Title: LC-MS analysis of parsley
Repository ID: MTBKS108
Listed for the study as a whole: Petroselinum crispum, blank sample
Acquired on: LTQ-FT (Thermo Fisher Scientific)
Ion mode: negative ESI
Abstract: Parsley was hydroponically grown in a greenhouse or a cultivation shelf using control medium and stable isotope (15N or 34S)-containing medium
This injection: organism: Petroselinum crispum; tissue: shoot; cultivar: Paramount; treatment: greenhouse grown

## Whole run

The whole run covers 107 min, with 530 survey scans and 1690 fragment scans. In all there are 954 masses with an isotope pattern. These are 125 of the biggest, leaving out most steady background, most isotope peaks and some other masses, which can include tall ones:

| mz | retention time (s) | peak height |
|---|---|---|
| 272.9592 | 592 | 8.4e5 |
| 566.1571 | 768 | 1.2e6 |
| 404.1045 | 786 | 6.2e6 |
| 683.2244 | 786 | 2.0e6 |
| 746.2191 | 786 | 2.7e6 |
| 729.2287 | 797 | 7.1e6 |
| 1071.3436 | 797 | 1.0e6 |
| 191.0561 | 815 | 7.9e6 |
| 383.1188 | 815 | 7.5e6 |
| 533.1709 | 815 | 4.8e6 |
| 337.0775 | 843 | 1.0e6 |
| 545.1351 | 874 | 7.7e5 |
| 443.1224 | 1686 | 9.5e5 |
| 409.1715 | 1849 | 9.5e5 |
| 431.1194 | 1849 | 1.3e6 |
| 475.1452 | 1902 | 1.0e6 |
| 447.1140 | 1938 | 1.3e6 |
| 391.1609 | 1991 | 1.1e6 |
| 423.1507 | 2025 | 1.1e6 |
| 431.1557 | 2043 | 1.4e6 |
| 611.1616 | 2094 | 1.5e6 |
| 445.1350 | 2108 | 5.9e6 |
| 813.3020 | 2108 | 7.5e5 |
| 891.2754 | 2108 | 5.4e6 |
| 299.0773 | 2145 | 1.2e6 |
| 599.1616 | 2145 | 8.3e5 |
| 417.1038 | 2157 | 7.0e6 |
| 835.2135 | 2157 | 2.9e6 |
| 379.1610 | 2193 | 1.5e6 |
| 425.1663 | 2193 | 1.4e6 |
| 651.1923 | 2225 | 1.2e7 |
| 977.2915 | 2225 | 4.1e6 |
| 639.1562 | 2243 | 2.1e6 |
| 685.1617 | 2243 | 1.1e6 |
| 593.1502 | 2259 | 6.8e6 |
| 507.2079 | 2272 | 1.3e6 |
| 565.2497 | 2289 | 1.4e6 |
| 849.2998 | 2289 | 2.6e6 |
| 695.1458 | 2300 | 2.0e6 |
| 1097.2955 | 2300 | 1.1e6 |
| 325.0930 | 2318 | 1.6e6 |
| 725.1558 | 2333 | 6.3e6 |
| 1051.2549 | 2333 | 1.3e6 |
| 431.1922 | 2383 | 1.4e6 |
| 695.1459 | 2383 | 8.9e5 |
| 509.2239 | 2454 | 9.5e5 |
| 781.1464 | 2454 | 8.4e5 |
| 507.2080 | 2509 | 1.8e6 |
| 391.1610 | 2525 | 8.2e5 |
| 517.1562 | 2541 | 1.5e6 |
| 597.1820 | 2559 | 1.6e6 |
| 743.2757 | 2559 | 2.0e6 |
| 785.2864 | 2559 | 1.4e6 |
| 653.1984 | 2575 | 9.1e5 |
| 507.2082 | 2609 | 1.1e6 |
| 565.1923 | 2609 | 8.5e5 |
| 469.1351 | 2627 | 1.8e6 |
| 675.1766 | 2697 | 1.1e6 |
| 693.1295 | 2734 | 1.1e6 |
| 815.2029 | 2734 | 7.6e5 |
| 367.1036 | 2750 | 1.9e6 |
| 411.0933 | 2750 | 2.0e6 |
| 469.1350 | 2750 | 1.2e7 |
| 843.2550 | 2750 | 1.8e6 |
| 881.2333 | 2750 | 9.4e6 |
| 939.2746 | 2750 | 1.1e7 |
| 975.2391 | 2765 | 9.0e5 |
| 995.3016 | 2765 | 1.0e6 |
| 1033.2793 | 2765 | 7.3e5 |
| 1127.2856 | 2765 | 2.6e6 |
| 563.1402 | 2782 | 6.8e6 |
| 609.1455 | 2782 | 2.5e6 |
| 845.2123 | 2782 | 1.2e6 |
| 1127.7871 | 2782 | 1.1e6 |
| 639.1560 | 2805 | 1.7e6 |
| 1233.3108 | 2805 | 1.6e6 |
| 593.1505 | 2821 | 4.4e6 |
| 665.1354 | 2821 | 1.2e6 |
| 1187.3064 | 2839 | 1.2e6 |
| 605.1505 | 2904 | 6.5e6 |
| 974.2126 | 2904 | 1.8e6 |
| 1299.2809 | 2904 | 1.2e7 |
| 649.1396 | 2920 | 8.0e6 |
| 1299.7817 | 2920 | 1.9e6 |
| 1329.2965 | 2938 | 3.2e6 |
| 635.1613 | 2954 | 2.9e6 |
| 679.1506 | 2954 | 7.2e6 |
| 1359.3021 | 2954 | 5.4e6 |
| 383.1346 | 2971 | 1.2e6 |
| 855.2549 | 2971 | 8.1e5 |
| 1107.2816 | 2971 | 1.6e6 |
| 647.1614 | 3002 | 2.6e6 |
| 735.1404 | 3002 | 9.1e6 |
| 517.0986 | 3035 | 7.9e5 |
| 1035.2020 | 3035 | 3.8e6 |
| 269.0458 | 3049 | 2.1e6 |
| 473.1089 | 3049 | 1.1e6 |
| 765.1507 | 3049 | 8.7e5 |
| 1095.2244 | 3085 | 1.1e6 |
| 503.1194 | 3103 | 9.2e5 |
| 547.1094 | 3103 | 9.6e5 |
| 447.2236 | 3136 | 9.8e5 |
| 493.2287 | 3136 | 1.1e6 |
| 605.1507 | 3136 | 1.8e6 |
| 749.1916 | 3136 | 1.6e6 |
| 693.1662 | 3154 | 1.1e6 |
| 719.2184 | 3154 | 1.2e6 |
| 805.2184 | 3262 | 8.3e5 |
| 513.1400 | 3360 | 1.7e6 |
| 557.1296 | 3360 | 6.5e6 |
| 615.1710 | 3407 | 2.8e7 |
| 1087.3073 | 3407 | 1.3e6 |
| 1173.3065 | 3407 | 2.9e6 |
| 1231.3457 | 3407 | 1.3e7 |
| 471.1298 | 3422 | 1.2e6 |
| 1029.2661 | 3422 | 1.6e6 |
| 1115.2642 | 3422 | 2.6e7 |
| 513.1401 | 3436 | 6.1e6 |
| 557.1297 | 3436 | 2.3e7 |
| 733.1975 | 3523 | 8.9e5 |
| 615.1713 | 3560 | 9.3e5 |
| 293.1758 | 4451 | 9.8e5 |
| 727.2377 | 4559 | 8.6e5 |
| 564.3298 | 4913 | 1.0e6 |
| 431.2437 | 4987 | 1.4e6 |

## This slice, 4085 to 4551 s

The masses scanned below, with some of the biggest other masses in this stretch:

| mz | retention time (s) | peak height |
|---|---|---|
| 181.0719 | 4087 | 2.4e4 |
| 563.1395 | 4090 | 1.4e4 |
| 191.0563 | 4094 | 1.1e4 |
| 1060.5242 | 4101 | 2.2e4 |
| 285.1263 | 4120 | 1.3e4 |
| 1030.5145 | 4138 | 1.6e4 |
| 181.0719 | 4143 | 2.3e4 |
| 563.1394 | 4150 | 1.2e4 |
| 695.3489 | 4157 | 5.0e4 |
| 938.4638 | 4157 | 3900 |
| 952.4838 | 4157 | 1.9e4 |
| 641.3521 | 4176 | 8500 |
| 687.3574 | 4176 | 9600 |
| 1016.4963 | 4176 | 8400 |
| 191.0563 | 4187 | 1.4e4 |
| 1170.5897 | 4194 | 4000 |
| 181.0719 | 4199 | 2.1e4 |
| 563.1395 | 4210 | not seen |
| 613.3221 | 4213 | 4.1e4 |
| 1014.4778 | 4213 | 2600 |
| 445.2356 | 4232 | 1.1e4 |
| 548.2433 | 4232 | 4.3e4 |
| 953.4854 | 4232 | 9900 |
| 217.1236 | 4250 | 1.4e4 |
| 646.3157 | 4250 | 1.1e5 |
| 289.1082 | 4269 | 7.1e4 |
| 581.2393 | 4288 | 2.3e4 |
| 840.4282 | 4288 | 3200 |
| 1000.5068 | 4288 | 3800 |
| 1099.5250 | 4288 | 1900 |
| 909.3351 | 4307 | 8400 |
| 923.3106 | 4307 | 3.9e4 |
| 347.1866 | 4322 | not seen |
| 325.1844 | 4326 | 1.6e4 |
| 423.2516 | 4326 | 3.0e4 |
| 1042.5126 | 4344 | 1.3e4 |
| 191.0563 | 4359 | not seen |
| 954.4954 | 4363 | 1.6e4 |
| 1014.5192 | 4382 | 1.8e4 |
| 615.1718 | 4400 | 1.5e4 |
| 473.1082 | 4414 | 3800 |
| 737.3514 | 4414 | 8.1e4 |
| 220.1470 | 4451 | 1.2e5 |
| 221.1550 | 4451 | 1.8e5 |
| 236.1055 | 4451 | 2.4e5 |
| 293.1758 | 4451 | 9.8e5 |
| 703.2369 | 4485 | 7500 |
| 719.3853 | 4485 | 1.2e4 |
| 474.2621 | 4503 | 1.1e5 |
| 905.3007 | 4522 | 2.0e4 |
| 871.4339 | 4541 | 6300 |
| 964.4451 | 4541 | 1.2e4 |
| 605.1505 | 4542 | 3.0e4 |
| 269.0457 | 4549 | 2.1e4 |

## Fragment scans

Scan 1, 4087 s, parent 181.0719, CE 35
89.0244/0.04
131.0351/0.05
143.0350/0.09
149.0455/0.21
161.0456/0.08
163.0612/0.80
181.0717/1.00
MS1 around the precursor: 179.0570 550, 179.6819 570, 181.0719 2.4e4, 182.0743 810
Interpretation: Likely Mannitol, OCC(O)C(O)C(O)C(O)CO or a close isomer (C6H14O6, [M-H]-). Estimated probability 0.89. Class: Organooxygen compounds.
Annotated peaks:
  m/z 89.0244 C3H5O3- (C3H8O3 lost)
  m/z 131.0351 C5H7O4-
  m/z 149.0455 C5H9O5- (CH4O lost)
  m/z 163.0612 C6H11O5- (H2O lost)
  m/z 181.0717 C6H13O6- (precursor)

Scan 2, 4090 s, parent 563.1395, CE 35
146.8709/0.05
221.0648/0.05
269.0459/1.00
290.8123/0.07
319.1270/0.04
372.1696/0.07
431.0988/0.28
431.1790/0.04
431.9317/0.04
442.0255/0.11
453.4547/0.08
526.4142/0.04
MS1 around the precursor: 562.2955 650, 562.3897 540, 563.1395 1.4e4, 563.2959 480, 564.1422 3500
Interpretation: C26H27O14-; most likely C26H28O14 as [M-H]-. No structure assigned. Estimated probability 0.72.
Annotated peaks:
  m/z 269.0459 C15H9O5-
  m/z 431.0988 C21H19O10-
Possible structures for C26H28O14 [M-H]- (probability):
  Apiin, O=c1cc(-c2ccc(O)cc2)oc2cc(OC3OC(CO)C(O)C(O)C3OC3OCC(O)(CO)C3O)cc(O)c12 11%
  O=c1cc(OC2OC(CO)C(O)C(O)C2OC2OCC(O)(CO)C2O)cc2oc(-c3ccc(O)cc3)cc(O)c1-2 6%
  O=c1cc(-c2ccc(O)cc2)oc2cc(OC3OC(CO)C(OC4OCC(O)(CO)C4O)C(O)C3O)cc(O)c12 5%
  O=c1cc(-c2ccc(OC3OC(CO)C(OC4OC(CO)C(O)C4O)C(O)C3O)cc2)oc2cc(O)cc(O)c12 5%
  lucidin 3-O-beta-primveroside, O=C1c2ccccc2C(=O)c2c1cc(OC1OC(COC3OCC(O)C(O)C3O)C(O)C(O)C1O)c(CO)c2O 4%
  none of these 69%

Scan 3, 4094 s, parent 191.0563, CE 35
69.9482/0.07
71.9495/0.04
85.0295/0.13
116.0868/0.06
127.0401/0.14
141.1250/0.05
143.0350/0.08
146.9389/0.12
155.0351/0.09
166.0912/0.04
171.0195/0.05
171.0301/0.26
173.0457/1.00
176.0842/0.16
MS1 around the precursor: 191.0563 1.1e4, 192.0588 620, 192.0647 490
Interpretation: Tentative composition C7H11O6-. This spectrum alone may not be enough to confirm it. Estimated probability 0.65.
Annotated peaks:
  m/z 85.0295 C4H5O2-
  m/z 127.0401 C6H7O3- (CH2O2 + H2O lost)
  m/z 143.0350 C6H7O4- (CH4O2 lost)
  m/z 155.0351 C7H7O4- (2 H2O lost)
  m/z 173.0457 C7H9O5- (H2O lost)
Possible structures for C7H12O6 [M-H]- (probability):
  Quinic acid, O=C(O)C1(O)CC(O)C(O)C(O)C1 42%
  bicyclo[3.1.1]heptane-1,2,3,4,5,6-hexol, OC1C(O)C2(O)CC(O)(C1O)C2O 3%
  1,2,3,4-tetrahydroxycyclohexane-1-carboxylic acid, O=C(O)C1(O)CCC(O)C(O)C1O 3%
  none of these 52%

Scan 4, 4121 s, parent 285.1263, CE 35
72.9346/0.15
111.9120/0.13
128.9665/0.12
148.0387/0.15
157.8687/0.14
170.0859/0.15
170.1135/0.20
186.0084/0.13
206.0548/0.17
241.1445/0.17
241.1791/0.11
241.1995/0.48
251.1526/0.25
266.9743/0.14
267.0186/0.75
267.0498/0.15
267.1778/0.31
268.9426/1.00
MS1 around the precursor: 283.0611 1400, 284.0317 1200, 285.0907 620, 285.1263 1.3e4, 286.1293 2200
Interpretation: No confident match or formula.

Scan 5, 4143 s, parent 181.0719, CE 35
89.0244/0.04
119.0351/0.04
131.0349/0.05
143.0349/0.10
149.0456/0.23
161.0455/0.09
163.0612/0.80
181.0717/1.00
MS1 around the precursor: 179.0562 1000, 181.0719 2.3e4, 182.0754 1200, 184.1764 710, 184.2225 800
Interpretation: Likely Mannitol, OCC(O)C(O)C(O)C(O)CO or a close isomer (C6H14O6, [M-H]-). Estimated probability 0.89. Class: Organooxygen compounds.
Annotated peaks:
  m/z 89.0244 C3H5O3- (C3H8O3 lost)
  m/z 119.0351 C4H7O4- (C2H6O2 lost)
  m/z 131.0349 C5H7O4-
  m/z 149.0456 C5H9O5- (CH4O lost)
  m/z 163.0612 C6H11O5- (H2O lost)
  m/z 181.0717 C6H13O6- (precursor)

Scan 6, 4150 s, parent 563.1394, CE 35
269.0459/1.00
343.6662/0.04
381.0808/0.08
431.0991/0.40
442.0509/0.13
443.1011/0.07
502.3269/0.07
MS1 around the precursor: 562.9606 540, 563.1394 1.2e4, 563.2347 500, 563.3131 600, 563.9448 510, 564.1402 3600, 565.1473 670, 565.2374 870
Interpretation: C26H27O14-; most likely C26H28O14 as [M-H]-. No structure assigned. Estimated probability 0.79.
Annotated peaks:
  m/z 269.0459 C15H9O5-
  m/z 431.0991 C21H19O10-

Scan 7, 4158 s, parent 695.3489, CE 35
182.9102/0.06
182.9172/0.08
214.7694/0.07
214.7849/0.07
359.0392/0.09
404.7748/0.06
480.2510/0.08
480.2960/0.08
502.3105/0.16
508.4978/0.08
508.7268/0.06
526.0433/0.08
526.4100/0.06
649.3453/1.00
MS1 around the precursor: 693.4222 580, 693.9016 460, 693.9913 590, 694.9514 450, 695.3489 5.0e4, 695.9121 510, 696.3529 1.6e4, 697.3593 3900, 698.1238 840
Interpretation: Tentative composition C32H55O16-. Estimated probability 0.71.
Annotated peaks:
  m/z 649.3453 C31H53O14- (CH2O2 lost)

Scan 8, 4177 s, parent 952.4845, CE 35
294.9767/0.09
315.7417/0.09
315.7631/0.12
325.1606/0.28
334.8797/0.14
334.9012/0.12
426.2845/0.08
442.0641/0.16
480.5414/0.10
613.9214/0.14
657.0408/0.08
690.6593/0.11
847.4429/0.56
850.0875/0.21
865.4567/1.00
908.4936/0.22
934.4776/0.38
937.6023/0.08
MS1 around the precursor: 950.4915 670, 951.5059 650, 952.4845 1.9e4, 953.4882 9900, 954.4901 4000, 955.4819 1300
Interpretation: Losses from the precursor: H2O to 934.4776, CO2 to 908.4936.

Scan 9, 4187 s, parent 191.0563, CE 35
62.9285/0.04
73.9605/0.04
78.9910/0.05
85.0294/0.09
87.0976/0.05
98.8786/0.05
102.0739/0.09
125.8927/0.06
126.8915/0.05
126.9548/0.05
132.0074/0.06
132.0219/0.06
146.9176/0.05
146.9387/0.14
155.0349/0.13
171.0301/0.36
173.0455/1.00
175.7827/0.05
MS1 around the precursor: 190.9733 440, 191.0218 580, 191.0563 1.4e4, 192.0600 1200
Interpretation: Tentatively Quinic acid, O=C(O)C1(O)CC(O)C(O)C(O)C1 (C7H12O6, [M-H]-). Estimated probability 0.53.
Annotated peaks:
  m/z 85.0294 C4H5O2-
  m/z 155.0349 C7H7O4- (2 H2O lost)
  m/z 173.0455 C7H9O5- (H2O lost)
Possible structures for C7H12O6 [M-H]- (probability):
  Quinic acid, O=C(O)C1(O)CC(O)C(O)C(O)C1 53%
  2-epi-5-epi-valiolone, O=C1CC(O)(CO)C(O)C(O)C1O 5%
  none of these 42%

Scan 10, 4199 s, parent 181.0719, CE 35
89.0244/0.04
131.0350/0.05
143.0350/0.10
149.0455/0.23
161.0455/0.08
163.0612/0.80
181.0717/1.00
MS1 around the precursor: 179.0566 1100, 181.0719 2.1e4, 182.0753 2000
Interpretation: Likely Mannitol, OCC(O)C(O)C(O)C(O)CO or a close isomer (C6H14O6, [M-H]-). Estimated probability 0.89. Class: Organooxygen compounds.
Annotated peaks:
  m/z 89.0244 C3H5O3- (C3H8O3 lost)
  m/z 131.0350 C5H7O4-
  m/z 149.0455 C5H9O5- (CH4O lost)
  m/z 163.0612 C6H11O5- (H2O lost)
  m/z 181.0717 C6H13O6- (precursor)

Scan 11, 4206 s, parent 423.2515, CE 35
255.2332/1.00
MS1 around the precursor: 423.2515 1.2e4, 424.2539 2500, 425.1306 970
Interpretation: Tentative composition C20H40O7P-. Estimated probability 0.79.
Annotated peaks:
  m/z 255.2332 C16H31O2-
Possible structures for C20H41O7P [M-H]- (probability):
  CCCCCCCCCCCCCCCC(=O)OCC(O)COP(=O)(O)OC 18%
  (2-methoxy-3-phosphonooxypropyl) hexadecanoate, CCCCCCCCCCCCCCCC(=O)OCC(COP(=O)(O)O)OC 4%
  none of these 78%

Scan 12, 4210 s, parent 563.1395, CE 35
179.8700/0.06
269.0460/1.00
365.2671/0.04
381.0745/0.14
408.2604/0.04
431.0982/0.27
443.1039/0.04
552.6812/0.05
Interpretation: C26H27O14-; most likely C26H28O14 as [M-H]-. No structure assigned. Estimated probability 0.89.
Annotated peaks:
  m/z 269.0460 C15H9O5-
  m/z 431.0982 C21H19O10-
Possible structures for C26H28O14 [M-H]- (probability):
  Apiin, O=c1cc(-c2ccc(O)cc2)oc2cc(OC3OC(CO)C(O)C(O)C3OC3OCC(O)(CO)C3O)cc(O)c12 6%
  O=c1cc(OC2OC(CO)C(O)C(O)C2OC2OCC(O)(CO)C2O)cc2oc(-c3ccc(O)cc3)cc(O)c1-2 5%
  O=c1cc(-c2ccc(O)cc2)oc2cc(OC3OC(CO)C(OC4OCC(O)(CO)C4O)C(O)C3O)cc(O)c12 4%
  lucidin 3-O-beta-primveroside, O=C1c2ccccc2C(=O)c2c1cc(OC1OC(COC3OCC(O)C(O)C3O)C(O)C(O)C1O)c(CO)c2O 4%
  none of these 81%

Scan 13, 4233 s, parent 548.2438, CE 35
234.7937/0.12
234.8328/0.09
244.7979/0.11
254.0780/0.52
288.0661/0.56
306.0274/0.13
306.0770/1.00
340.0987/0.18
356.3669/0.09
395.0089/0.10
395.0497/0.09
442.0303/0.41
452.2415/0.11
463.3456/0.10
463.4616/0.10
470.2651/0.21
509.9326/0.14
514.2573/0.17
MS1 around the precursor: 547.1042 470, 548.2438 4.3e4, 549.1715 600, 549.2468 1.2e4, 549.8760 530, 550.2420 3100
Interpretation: Losses from the precursor: H2S to 514.2573. Formula candidates: C27H38N3O7S-, score 0.30.

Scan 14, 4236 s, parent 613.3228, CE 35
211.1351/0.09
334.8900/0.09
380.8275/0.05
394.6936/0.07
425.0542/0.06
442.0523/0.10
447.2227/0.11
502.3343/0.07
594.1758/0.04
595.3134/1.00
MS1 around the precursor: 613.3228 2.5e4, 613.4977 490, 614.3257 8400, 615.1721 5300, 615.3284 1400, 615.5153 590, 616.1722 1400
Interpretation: Tentative composition C31H49O12-. Estimated probability 0.65.
Annotated peaks:
  m/z 447.2227 C21H35O10-
  m/z 595.3134 C31H47O11- (H2O lost)

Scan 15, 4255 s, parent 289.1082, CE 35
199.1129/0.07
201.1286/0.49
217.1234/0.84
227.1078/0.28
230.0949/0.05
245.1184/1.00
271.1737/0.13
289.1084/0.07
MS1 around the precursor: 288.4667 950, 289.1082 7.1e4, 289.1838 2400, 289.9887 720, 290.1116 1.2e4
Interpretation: C16H17O5-; most likely C16H18O5 as [M-H]-. No structure assigned. Estimated probability 0.85.
Annotated peaks:
  m/z 199.1129 C14H15O- (C2H2O4 lost)
  m/z 201.1286 C14H17O- (C2O4 lost)
  m/z 217.1234 C14H17O2- (C2O3 lost)
  m/z 227.1078 C15H15O2- (CH2O3 lost)
  m/z 245.1184 C15H17O3- (CO2 lost)
  m/z 289.1084 C16H17O5- (precursor)
Possible structures for C16H18O5 [M-H]- (probability):
  Yukonin, CC12CCCC3(C)C4=CC(=O)OC(O)C4=CC(OC1=O)C23 10%
  C=C1C(=O)OC2C1CCCC1(C)OC13C=CC(=O)OC23C 4%
  none of these 86%

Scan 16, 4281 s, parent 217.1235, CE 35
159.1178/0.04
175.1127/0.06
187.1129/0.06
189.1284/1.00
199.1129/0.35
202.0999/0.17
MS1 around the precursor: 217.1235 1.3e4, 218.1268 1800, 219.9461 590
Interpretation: C14H17O2-; most likely C14H18O2 as [M-H]-. No structure assigned. Estimated probability 0.99.
Annotated peaks:
  m/z 159.1178 C12H15- (C2H2O2 lost)
  m/z 175.1127 C12H15O- (C2H2O lost)
  m/z 187.1129 C13H15O- (CH2O lost)
  m/z 189.1284 C13H17O- (CO lost)
  m/z 199.1129 C14H15O- (H2O lost)
  m/z 202.0999 C13H14O2-•

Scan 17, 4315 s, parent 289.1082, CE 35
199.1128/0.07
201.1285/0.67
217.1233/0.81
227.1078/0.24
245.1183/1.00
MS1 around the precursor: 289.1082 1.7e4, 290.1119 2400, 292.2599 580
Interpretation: C16H17O5-; most likely C16H18O5 as [M-H]-. No structure assigned. Estimated probability 0.83.
Annotated peaks:
  m/z 199.1128 C14H15O- (C2H2O4 lost)
  m/z 201.1285 C14H17O- (C2O4 lost)
  m/z 217.1233 C14H17O2- (C2O3 lost)
  m/z 227.1078 C15H15O2- (CH2O3 lost)
  m/z 245.1183 C15H17O3- (CO2 lost)
Possible structures for C16H18O5 [M-H]- (probability):
  Yukonin, CC12CCCC3(C)C4=CC(=O)OC(O)C4=CC(OC1=O)C23 6%
  C=C1C(=O)OC2C1CCCC1(C)OC13C=CC(=O)OC23C 4%
  none of these 90%

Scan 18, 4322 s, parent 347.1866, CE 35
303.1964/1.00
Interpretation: C20H27O5-; most likely C20H28O5 as [M-H]-. No structure assigned. Estimated probability 0.98.
Annotated peaks:
  m/z 303.1964 C19H27O3- (CO2 lost)

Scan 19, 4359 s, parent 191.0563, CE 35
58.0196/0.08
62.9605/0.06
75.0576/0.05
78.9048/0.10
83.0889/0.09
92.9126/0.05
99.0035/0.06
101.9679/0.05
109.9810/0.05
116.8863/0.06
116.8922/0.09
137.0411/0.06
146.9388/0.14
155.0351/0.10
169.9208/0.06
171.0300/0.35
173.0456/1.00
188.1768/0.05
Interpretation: C7H11O6-; most likely C7H12O6 as [M-H]-. No structure assigned. Estimated probability 0.95.
Annotated peaks:
  m/z 155.0351 C7H7O4- (2 H2O lost)
  m/z 173.0456 C7H9O5- (H2O lost)
Possible structures for C7H12O6 [M-H]- (probability):
  Quinic acid, O=C(O)C1(O)CC(O)C(O)C(O)C1 32%
  none of these 68%

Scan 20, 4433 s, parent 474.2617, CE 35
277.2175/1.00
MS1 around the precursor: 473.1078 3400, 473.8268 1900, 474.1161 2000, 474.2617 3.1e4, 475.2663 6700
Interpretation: lysophosphatidylethanolamine; LPE 18:3; C23H42NO7P; [M-H]-.
Annotated peaks:
  m/z 277.2175 C18H29O2-

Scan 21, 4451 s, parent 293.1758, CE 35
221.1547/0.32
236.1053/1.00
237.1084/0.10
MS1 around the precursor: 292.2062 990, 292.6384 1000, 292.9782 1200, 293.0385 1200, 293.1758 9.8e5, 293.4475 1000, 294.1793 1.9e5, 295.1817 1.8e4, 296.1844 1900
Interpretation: C17H25O4-; most likely C17H26O4 as [M-H]-. No structure assigned. Estimated probability 0.97.
Annotated peaks:
  m/z 221.1547 C14H21O2- (C3H4O2 lost)
  m/z 236.1053 C13H16O4-•

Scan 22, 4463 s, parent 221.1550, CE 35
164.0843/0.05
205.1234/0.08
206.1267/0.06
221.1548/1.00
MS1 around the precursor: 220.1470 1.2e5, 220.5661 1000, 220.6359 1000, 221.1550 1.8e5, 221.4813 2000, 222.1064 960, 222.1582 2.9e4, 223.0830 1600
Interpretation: Appears at about the same time as scan 21, which has this ion among its fragments, so it may be a piece broken off in the ion source. Going by this scan only: C14H21O2-; most likely C14H22O2 as [M-H]-. No structure assigned. Estimated probability 0.99. Class: Benzene and substituted derivatives.
Annotated peaks:
  m/z 164.0843 C10H12O2-•
  m/z 205.1234 C13H17O2- (CH4 lost)
  m/z 221.1548 C14H21O2- (precursor)
Possible structures for C14H22O2 [M-H]- (probability):
  2,5-Di-tert-butylhydroquinone, CC(C)(C)c1cc(O)c(C(C)(C)C)cc1O 33%
  2,6-Di-tert-butylhydroquinone, CC(C)(C)c1cc(O)cc(C(C)(C)C)c1O 21%
  3,5-ditert-butylbenzene-1,2-diol, CC(C)(C)c1cc(O)c(O)c(C(C)(C)C)c1 5%
  none of these 41%

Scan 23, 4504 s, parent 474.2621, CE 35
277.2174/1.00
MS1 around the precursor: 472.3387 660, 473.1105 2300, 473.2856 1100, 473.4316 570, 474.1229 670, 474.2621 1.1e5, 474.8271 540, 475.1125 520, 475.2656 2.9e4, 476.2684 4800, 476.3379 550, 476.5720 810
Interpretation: [M-H]- of LPE 18:3, C23H42NO7P (rule-based lipid annotation).
Annotated peaks:
  m/z 277.2174 C18H29O2-

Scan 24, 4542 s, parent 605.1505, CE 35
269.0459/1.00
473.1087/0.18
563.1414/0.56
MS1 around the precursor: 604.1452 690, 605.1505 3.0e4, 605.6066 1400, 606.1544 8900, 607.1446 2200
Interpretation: The ion is C28H29O15-. Estimated probability 1.00.
Annotated peaks:
  m/z 269.0459 C15H9O5-
  m/z 473.1087 C23H21O11-
  m/z 563.1414 C26H27O14- (C2H2O lost)

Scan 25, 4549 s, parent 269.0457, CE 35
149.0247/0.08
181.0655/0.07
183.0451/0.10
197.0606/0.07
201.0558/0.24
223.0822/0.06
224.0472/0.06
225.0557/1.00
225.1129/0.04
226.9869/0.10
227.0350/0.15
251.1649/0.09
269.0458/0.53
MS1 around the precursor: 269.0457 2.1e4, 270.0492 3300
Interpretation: C15H9O5-; most likely C15H10O5 as [M-H]-. No structure assigned. Estimated probability 0.97.
Annotated peaks:
  m/z 149.0247 C8H5O3-
  m/z 181.0655 C13H9O- (C2O4 lost)
  m/z 183.0451 C12H7O2- (C3H2O3 lost)
  m/z 197.0606 C13H9O2- (C2O3 lost)
  m/z 225.0557 C14H9O3- (CO2 lost)
  m/z 227.0350 C13H7O4- (C2H2O lost)
  m/z 269.0458 C15H9O5- (precursor)
Possible structures for C15H10O5 [M-H]- (probability):
  3-(2,4-dihydroxyphenyl)-7-hydroxychromen-2-one, O=c1oc2cc(O)ccc2cc1-c1ccc(O)cc1O (in silico) 5%
  Pelargonidin, [O-]c1cc2c(O)cc(O)cc2[o+]c1-c1ccc(O)cc1 5%
  6,8-dihydroxy-3-(4-hydroxyphenyl)isochromen-1-one, O=c1oc(-c2ccc(O)cc2)cc2cc(O)cc(O)c12 4%
  none of these 86%

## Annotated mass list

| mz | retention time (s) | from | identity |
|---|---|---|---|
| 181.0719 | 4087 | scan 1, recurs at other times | likely Mannitol or an isomer, C6H14O6 [M-H]- (perhaps background, or a peak's tail) |
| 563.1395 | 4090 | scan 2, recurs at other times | probably C26H28O14 [M-H]- (perhaps background, or a peak's tail) |
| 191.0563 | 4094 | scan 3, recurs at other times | tentatively C7H11O6- (perhaps background, or a peak's tail) |
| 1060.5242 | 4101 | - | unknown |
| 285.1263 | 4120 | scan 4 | unknown |
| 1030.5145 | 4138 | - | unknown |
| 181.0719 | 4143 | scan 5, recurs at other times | likely Mannitol or an isomer, C6H14O6 [M-H]- (perhaps background, or a peak's tail) |
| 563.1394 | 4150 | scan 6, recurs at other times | probably C26H28O14 [M-H]- (perhaps background, or a peak's tail) |
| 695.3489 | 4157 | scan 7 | tentatively C32H55O16- |
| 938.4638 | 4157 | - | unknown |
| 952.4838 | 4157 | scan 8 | unknown |
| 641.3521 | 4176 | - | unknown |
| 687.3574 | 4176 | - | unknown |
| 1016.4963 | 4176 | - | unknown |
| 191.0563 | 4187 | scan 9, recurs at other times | tentatively Quinic acid, C7H12O6 [M-H]- (perhaps background, or a peak's tail) |
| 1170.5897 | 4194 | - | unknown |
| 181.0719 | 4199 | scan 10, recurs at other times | likely Mannitol or an isomer, C6H14O6 [M-H]- (perhaps background, or a peak's tail) |
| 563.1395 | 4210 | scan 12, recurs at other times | probably C26H28O14 [M-H]- (not in the survey scan, so doubtful) (perhaps background, or a peak's tail) |
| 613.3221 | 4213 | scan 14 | tentatively C31H49O12- |
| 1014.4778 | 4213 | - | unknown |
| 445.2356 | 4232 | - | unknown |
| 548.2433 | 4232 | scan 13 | unknown |
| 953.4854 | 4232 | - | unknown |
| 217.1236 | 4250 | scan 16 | probably C14H18O2 [M-H]- |
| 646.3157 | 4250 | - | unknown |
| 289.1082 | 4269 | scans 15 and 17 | probably C16H18O5 [M-H]- |
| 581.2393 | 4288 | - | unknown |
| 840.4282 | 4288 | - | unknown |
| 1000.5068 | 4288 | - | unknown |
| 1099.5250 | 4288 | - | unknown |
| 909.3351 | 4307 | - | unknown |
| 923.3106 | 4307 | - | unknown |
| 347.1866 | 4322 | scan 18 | probably C20H28O5 [M-H]- (not in the survey scan, so doubtful) |
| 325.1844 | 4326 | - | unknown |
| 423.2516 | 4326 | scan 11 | tentatively C20H40O7P- |
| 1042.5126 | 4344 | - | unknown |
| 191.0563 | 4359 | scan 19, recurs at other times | probably C7H12O6 [M-H]- (not in the survey scan, so doubtful) (perhaps background, or a peak's tail) |
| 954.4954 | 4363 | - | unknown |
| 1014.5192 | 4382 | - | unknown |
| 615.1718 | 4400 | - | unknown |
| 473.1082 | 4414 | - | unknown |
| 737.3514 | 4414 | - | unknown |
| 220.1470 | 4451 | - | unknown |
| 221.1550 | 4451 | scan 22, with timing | C14H21O2-, probably an in-source fragment of the molecule that gives 293.1758 (C17H26O4) |
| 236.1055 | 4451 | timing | probably an in-source fragment of the molecule that gives 293.1758 (C17H26O4) |
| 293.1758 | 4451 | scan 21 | probably C17H26O4 [M-H]- |
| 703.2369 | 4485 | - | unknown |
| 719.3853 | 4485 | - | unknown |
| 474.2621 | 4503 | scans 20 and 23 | LPE 18:3, C23H42NO7P [M-H]- |
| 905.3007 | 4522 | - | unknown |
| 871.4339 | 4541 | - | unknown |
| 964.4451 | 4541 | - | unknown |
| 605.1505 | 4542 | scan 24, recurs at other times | C28H29O15- (perhaps background, or a peak's tail) |
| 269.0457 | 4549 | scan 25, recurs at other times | probably C15H10O5 [M-H]- (perhaps background, or a peak's tail) |

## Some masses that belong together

- At 4451 s, 3 masses probably come from one molecule, C17H26O4: 293.1758 [M-H]-, 221.1550 fragment and 236.1055 fragment.